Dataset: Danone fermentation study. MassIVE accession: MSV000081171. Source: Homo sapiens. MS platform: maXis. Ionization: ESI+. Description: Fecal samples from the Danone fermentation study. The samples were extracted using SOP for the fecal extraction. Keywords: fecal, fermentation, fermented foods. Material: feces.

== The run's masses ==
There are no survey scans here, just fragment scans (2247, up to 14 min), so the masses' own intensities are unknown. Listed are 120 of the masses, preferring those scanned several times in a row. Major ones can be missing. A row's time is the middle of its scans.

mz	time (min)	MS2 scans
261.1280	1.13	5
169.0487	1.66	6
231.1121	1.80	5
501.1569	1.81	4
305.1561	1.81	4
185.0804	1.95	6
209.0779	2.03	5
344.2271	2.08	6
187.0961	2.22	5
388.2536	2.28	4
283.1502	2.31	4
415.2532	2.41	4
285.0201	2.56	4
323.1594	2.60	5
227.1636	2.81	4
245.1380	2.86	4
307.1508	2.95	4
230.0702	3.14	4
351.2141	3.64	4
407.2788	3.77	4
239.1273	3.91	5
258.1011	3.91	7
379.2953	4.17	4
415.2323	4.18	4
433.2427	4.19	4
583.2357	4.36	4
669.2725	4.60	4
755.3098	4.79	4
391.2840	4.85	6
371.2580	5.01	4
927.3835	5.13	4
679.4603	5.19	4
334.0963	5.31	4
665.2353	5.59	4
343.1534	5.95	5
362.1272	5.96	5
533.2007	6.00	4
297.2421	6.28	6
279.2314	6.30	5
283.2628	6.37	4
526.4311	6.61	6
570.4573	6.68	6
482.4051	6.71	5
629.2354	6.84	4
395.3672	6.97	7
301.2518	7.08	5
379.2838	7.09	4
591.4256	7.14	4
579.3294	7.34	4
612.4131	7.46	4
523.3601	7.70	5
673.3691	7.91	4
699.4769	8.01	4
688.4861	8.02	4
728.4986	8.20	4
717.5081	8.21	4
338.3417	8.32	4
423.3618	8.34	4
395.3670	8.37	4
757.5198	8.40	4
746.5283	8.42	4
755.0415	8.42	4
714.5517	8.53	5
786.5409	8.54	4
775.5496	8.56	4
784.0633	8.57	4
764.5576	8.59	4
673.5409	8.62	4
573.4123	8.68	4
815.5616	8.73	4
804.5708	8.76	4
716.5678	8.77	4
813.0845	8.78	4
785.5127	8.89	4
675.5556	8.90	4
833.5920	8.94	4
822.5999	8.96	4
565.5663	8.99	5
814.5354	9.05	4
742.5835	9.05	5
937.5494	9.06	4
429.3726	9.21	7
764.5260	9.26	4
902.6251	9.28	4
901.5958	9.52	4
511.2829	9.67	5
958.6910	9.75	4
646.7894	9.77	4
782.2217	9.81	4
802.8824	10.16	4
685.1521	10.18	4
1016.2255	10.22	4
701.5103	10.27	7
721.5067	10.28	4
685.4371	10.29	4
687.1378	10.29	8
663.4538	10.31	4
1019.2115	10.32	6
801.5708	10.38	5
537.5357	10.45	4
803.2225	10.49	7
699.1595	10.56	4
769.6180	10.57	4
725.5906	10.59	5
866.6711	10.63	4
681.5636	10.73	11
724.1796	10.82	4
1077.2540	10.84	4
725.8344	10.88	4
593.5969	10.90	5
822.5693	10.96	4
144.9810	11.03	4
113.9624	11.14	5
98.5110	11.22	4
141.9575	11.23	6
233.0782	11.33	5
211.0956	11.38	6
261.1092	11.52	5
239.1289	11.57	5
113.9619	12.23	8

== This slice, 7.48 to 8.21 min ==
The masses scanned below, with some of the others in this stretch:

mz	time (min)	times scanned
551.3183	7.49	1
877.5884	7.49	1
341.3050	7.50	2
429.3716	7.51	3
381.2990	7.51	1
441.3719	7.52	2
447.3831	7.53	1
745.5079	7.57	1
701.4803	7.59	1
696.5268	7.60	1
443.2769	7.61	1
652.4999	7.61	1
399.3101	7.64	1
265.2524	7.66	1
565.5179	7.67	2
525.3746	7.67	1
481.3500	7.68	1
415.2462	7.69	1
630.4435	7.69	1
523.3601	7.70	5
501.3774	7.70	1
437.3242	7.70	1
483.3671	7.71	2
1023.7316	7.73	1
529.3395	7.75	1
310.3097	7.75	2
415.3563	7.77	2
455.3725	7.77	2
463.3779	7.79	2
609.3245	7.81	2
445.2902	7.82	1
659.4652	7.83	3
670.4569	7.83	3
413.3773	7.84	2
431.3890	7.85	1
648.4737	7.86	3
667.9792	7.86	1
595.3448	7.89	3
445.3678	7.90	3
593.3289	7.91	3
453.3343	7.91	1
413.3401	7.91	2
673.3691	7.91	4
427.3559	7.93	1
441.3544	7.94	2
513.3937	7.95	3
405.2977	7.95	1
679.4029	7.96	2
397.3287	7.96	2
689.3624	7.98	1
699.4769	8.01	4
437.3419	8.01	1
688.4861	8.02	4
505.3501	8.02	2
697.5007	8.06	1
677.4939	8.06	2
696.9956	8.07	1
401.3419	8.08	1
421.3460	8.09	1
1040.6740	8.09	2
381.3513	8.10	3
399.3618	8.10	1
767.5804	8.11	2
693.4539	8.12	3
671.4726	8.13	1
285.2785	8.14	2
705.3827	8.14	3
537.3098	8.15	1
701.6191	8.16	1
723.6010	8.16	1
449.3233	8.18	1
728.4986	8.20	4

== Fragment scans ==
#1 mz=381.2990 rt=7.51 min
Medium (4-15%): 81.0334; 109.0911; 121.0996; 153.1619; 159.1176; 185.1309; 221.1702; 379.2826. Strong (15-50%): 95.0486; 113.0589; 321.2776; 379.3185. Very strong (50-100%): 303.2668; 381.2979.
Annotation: Fragments: 321.2776 C21H37O2+, 303.2668 C21H35O+. Composition C23H41O4+; not identified further.

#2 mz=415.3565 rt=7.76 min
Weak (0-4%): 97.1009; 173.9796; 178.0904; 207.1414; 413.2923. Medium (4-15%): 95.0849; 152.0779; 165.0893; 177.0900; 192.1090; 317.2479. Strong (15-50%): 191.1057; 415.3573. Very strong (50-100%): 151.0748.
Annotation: Tentative composition C28H47O2+. This scan alone may not settle the call.
Chance of each structure for C28H46O2 [M+H]+: 0.14 dehydro-gamma-tocopherol, Cc1c(O)cc2c(c1C)OC(C)(CCCC(C)CCCC(C)CCCC(C)C)C=C2; 0.06 CC(=CCC1=C(C)C(=O)C(C)=CC1=O)CCCC(C)CCCC(C)CCCC(C)C; 0.05 CC(C)=CCCC(C)CCCC(C)CCCC1(C)CCc2cc(O)c(C)c(C)c2O1; 0.04 CC(C)=CCCC(C)CCCC(C)CCCC1(C)CCc2c(C)c(O)cc(C)c2O1; 0.03 CC(=CCCC(C)CCCC1(C)CCc2cc(O)c(C)c(C)c2O1)CCCC(C)C; 0.68 something else

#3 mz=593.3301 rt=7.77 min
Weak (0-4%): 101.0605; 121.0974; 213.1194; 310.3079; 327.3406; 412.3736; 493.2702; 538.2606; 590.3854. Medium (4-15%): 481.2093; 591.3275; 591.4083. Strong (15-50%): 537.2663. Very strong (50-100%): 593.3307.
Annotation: Precursor loses C4H8 to 537.2663.

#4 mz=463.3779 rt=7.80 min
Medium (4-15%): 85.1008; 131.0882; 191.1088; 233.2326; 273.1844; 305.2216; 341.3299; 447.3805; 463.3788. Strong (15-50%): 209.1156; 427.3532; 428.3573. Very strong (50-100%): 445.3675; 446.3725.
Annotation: Composition C29H51O4+; not identified further.

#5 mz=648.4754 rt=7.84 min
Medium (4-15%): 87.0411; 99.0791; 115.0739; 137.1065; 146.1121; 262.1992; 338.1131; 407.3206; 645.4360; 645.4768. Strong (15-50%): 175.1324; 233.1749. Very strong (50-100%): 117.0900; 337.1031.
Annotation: Low-mass fragments fit 137.1065 C8H13N2+, 117.0900 C6H13O2+.

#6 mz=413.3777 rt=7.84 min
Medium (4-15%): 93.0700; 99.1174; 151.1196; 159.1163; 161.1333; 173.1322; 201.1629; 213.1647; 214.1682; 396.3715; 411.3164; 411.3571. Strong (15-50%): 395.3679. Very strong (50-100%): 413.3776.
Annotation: Assigned product ions: 201.1629 C15H21+, 159.1163 C12H15+, 93.0700 C7H9+. Tentative composition C29H49O+.

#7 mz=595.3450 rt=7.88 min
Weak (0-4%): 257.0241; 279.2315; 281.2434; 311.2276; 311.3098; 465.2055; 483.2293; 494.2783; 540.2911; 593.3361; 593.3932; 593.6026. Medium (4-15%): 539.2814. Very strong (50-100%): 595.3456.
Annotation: Tentative composition C30H52NaO10+. Another ion of the same compound would help confirm this.

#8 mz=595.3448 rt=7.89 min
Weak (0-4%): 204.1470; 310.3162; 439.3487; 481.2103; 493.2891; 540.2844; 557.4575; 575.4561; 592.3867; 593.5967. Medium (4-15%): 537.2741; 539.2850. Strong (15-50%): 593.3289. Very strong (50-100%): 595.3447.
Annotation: Tentative composition C30H52NaO10+. Another ion of the same compound would help confirm this.

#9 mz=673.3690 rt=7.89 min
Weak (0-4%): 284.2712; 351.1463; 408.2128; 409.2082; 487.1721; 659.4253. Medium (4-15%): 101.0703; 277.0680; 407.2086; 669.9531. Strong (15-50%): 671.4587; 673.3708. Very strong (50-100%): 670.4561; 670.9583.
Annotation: Tentative composition C39H54NaO8+. Another ion of the same compound would help confirm this. Some main peaks are unassigned, so the spectrum may be mixed.

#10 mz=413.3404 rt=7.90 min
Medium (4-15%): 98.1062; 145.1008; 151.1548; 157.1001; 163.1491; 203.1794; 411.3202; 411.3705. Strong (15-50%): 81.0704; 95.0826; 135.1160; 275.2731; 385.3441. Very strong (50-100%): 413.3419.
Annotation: C28H45O2+; most likely C28H44O2 as [M+H]+. No structure assigned.

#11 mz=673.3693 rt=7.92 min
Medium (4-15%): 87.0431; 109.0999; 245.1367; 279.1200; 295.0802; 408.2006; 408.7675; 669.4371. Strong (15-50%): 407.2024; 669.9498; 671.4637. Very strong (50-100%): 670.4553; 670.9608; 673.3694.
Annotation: Tentative composition C39H54NaO8+. Another ion of the same compound would help confirm this. Some main peaks are unassigned, so the spectrum may be mixed.

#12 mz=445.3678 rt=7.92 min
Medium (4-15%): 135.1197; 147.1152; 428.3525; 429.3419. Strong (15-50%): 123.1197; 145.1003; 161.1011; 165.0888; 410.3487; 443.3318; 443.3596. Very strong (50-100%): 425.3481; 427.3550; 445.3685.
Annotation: Precursor loses H2O to 427.3550. Low-mass fragments fit 145.1003 C11H13+.

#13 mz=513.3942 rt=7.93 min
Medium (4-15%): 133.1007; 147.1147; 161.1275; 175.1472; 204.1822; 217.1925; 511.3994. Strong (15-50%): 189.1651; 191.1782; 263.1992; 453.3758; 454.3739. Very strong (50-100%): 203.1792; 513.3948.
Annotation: Low-mass fragments fit 161.1275 C7H17N2O2+, 133.1007 C10H13+.

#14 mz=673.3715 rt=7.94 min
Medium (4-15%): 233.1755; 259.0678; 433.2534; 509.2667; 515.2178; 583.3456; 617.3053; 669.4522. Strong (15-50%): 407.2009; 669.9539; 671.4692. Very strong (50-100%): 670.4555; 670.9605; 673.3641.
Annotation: Tentative composition C39H54NaO8+. Another ion of the same compound would help confirm this. Some main peaks are unassigned, so the spectrum may be mixed.

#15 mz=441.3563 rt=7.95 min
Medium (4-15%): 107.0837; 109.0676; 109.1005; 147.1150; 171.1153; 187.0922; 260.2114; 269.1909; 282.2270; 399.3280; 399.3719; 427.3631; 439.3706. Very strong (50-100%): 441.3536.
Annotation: Low-mass fragments fit 109.1005 C8H13+.

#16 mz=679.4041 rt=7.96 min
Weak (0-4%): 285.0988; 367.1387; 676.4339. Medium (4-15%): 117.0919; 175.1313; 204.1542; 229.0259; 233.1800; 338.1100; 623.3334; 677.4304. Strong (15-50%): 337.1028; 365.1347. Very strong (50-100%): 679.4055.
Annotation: Tentative composition C37H59O11+. This scan alone may not settle the call.

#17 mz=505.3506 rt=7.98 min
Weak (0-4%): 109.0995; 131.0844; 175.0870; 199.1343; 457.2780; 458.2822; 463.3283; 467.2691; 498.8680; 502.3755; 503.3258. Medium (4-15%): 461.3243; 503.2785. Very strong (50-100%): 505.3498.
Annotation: Tentative composition C28H50NaO6+. This scan alone may not settle the call.

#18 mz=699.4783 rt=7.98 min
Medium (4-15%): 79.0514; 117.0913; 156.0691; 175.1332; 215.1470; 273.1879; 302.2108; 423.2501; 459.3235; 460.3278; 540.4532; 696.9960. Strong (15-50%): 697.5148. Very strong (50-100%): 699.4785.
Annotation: Tentative composition C40H68NaO8+. Another ion of the same compound would help confirm this.

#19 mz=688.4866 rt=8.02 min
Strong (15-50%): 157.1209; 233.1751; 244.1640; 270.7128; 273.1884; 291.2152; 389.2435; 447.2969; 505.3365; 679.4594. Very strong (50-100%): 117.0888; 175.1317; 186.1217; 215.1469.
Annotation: No confident match or formula.

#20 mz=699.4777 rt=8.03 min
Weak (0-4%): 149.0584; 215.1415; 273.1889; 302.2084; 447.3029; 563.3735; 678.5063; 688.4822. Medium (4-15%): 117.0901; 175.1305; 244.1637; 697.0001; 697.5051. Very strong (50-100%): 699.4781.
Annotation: Tentative composition C40H68NaO8+. Another ion of the same compound would help confirm this.

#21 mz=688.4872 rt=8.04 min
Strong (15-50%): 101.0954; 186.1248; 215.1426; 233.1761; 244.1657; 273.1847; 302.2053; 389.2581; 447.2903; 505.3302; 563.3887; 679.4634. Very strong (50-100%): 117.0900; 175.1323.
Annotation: Low-mass fragments fit 117.0900 C6H13O2+, 101.0954 C6H13O+.

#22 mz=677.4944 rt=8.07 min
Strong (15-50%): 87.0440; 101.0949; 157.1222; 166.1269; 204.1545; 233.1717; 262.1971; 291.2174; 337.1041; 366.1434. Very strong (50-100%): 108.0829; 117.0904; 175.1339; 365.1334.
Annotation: Low-mass fragments fit 117.0904 C6H13O2+, 87.0440 C4H7O2+.

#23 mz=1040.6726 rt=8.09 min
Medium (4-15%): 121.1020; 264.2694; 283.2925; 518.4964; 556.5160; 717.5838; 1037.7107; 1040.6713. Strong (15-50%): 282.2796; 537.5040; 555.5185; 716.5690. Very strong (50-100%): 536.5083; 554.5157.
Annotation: Tentative composition C52H98NO19+. Some main peaks are unassigned, so the spectrum may be mixed.

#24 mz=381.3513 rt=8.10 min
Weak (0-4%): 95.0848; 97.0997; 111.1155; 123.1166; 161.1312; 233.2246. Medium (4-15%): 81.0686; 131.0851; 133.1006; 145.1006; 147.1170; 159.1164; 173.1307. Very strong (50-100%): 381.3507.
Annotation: C28H45+; most likely C28H48O2 as [M+H-2H2O]+. No structure assigned. Likely class: Steroids and steroid derivatives.
Chance of each structure for C28H48O2 [M+H-2H2O]+: 0.10 CC(C)C(C)CCC(C)C1CCC2C3C(O)C=C4CC(O)CCC4(C)C3CCC12C; 0.90 something else

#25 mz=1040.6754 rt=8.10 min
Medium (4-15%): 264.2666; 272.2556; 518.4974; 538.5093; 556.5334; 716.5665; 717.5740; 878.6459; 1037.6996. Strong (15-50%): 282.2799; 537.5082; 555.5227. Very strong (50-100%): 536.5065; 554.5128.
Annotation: Tentative composition C52H98NO19+. Some main peaks are unassigned, so the spectrum may be mixed.

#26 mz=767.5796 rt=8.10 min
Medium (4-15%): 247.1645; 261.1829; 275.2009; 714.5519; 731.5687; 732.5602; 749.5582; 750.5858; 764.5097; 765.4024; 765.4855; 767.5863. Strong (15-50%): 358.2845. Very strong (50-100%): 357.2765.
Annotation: C48H79O7+; most likely C48H78O7 as [M+H]+. No structure assigned. Likely class: Steroids and steroid derivatives. This scan alone may not settle the call.
Chance of each structure for C48H78O7 [M+H]+: 0.13 CC(CCC(=O)OC1CCC2(C)C(C1)CC(O)C1C2CCC2(C)C(C(C)CCC(=O)O)CCC12)C1CCC2C3C(O)CC4CC(O)CCC4(C)C3CCC12C; 0.03 CC(CCC(=O)OC1CCC2(C)C(CCC3C2CC(O)C2(C)C(C(C)CCC(=O)O)CCC32)C1)C1CCC2C3CCC4CC(O)CCC4(C)C3CC(O)C12C; 0.84 something else

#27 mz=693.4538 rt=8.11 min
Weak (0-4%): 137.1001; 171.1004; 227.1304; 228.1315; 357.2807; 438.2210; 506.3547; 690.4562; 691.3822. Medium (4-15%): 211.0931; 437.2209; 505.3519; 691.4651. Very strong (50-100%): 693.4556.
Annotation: Low-mass fragments fit 171.1004 C9H15O3+.

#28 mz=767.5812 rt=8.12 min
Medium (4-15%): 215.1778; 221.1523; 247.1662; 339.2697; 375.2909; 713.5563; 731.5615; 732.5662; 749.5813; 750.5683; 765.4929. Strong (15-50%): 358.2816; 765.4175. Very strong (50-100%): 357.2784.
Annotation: Composition C48H79O7+; not identified further.

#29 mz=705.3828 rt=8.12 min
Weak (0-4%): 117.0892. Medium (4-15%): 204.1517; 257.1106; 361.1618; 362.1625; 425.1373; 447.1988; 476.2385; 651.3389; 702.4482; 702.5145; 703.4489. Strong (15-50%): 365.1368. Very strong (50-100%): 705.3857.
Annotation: Unknown.

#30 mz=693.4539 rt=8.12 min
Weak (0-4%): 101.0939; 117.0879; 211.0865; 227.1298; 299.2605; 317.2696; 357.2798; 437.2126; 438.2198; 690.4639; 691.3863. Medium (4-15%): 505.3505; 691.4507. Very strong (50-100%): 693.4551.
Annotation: Composition C37H66NaO10+; not identified further. This scan alone may not settle the call.

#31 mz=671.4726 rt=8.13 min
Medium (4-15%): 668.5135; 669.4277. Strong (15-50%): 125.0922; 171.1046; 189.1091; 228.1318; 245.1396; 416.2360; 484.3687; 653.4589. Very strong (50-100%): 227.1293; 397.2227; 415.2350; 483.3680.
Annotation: Composition C37H67O10+; not identified further. This scan alone may not settle the call.

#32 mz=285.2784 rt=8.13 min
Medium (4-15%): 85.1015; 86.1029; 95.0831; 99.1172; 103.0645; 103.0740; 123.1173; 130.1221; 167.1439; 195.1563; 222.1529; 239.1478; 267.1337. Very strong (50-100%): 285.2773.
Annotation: Assigned ions: 103.0740 C5H11O2+, 99.1172 C7H15+, 85.1015 C6H13+. C18H37O2+; most likely C18H36O2 as [M+H]+. No structure assigned.

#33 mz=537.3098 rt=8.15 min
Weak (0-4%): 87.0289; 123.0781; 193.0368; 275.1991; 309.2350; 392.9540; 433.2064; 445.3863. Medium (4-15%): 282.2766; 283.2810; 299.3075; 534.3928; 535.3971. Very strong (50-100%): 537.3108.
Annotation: No annotation.

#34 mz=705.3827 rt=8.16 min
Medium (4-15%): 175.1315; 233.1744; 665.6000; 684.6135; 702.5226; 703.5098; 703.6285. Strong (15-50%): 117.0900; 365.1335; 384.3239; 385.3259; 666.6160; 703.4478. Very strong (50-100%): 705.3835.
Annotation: Low-mass fragments fit 117.0900 C6H13O2+.

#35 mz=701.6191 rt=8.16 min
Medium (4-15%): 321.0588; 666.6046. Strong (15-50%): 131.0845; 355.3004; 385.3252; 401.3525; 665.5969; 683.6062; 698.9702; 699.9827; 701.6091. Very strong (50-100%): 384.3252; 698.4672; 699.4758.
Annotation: Tentative composition C44H81N2O4+.

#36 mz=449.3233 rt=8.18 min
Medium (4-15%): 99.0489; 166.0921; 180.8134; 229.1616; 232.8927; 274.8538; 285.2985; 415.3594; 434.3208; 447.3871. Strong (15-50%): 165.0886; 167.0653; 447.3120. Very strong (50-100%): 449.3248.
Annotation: Unknown.

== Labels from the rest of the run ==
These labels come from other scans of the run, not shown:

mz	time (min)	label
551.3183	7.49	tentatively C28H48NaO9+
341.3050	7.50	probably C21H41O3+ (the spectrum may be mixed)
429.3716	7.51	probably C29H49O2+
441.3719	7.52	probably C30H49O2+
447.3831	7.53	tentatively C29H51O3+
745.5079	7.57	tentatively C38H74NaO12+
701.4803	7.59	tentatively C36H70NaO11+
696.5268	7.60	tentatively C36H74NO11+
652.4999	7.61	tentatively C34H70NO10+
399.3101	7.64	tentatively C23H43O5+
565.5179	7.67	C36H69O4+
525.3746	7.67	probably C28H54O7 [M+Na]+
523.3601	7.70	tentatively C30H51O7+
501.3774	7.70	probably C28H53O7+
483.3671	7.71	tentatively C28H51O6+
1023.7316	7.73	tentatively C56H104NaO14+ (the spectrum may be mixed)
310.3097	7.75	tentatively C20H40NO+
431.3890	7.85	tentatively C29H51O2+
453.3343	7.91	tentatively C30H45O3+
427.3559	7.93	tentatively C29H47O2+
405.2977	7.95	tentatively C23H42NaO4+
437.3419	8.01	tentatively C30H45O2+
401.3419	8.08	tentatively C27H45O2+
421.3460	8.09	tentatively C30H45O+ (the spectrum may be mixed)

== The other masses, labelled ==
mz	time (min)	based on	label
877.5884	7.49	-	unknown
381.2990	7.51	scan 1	C23H41O4+
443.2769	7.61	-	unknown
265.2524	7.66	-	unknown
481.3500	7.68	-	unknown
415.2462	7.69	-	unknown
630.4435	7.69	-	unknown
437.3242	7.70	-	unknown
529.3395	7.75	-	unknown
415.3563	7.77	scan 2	tentatively C28H47O2+
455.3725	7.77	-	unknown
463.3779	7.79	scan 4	probably C29H51O4+
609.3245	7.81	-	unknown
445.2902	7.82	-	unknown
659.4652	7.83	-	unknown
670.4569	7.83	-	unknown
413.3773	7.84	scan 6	tentatively C29H49O+
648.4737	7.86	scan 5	unknown
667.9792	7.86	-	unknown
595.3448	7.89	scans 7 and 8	tentatively C30H52NaO10+
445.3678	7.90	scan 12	unknown
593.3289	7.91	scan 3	unknown
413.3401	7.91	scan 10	probably C28H44O2 [M+H]+
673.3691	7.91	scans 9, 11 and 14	tentatively C39H54NaO8+ (the spectrum may be mixed)
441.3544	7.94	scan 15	unknown
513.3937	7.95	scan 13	unknown
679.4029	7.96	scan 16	tentatively C37H59O11+
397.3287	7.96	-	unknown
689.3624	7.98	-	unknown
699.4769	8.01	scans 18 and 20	tentatively C40H68NaO8+
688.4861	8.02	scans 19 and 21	unknown
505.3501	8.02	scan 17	tentatively C28H50NaO6+
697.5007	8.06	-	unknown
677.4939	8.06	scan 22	unknown
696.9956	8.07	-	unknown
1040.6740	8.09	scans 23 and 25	tentatively C52H98NO19+ (the spectrum may be mixed)
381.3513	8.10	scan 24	probably C28H48O2 [M+H-2H2O]+
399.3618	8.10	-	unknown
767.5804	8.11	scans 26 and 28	probably C48H78O7 [M+H]+
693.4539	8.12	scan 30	probably C37H66NaO10+
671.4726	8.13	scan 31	probably C37H67O10+
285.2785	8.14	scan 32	probably C18H36O2 [M+H]+
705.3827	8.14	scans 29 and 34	unknown
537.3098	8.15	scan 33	unknown
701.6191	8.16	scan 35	tentatively C44H81N2O4+
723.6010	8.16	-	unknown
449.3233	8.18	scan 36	unknown
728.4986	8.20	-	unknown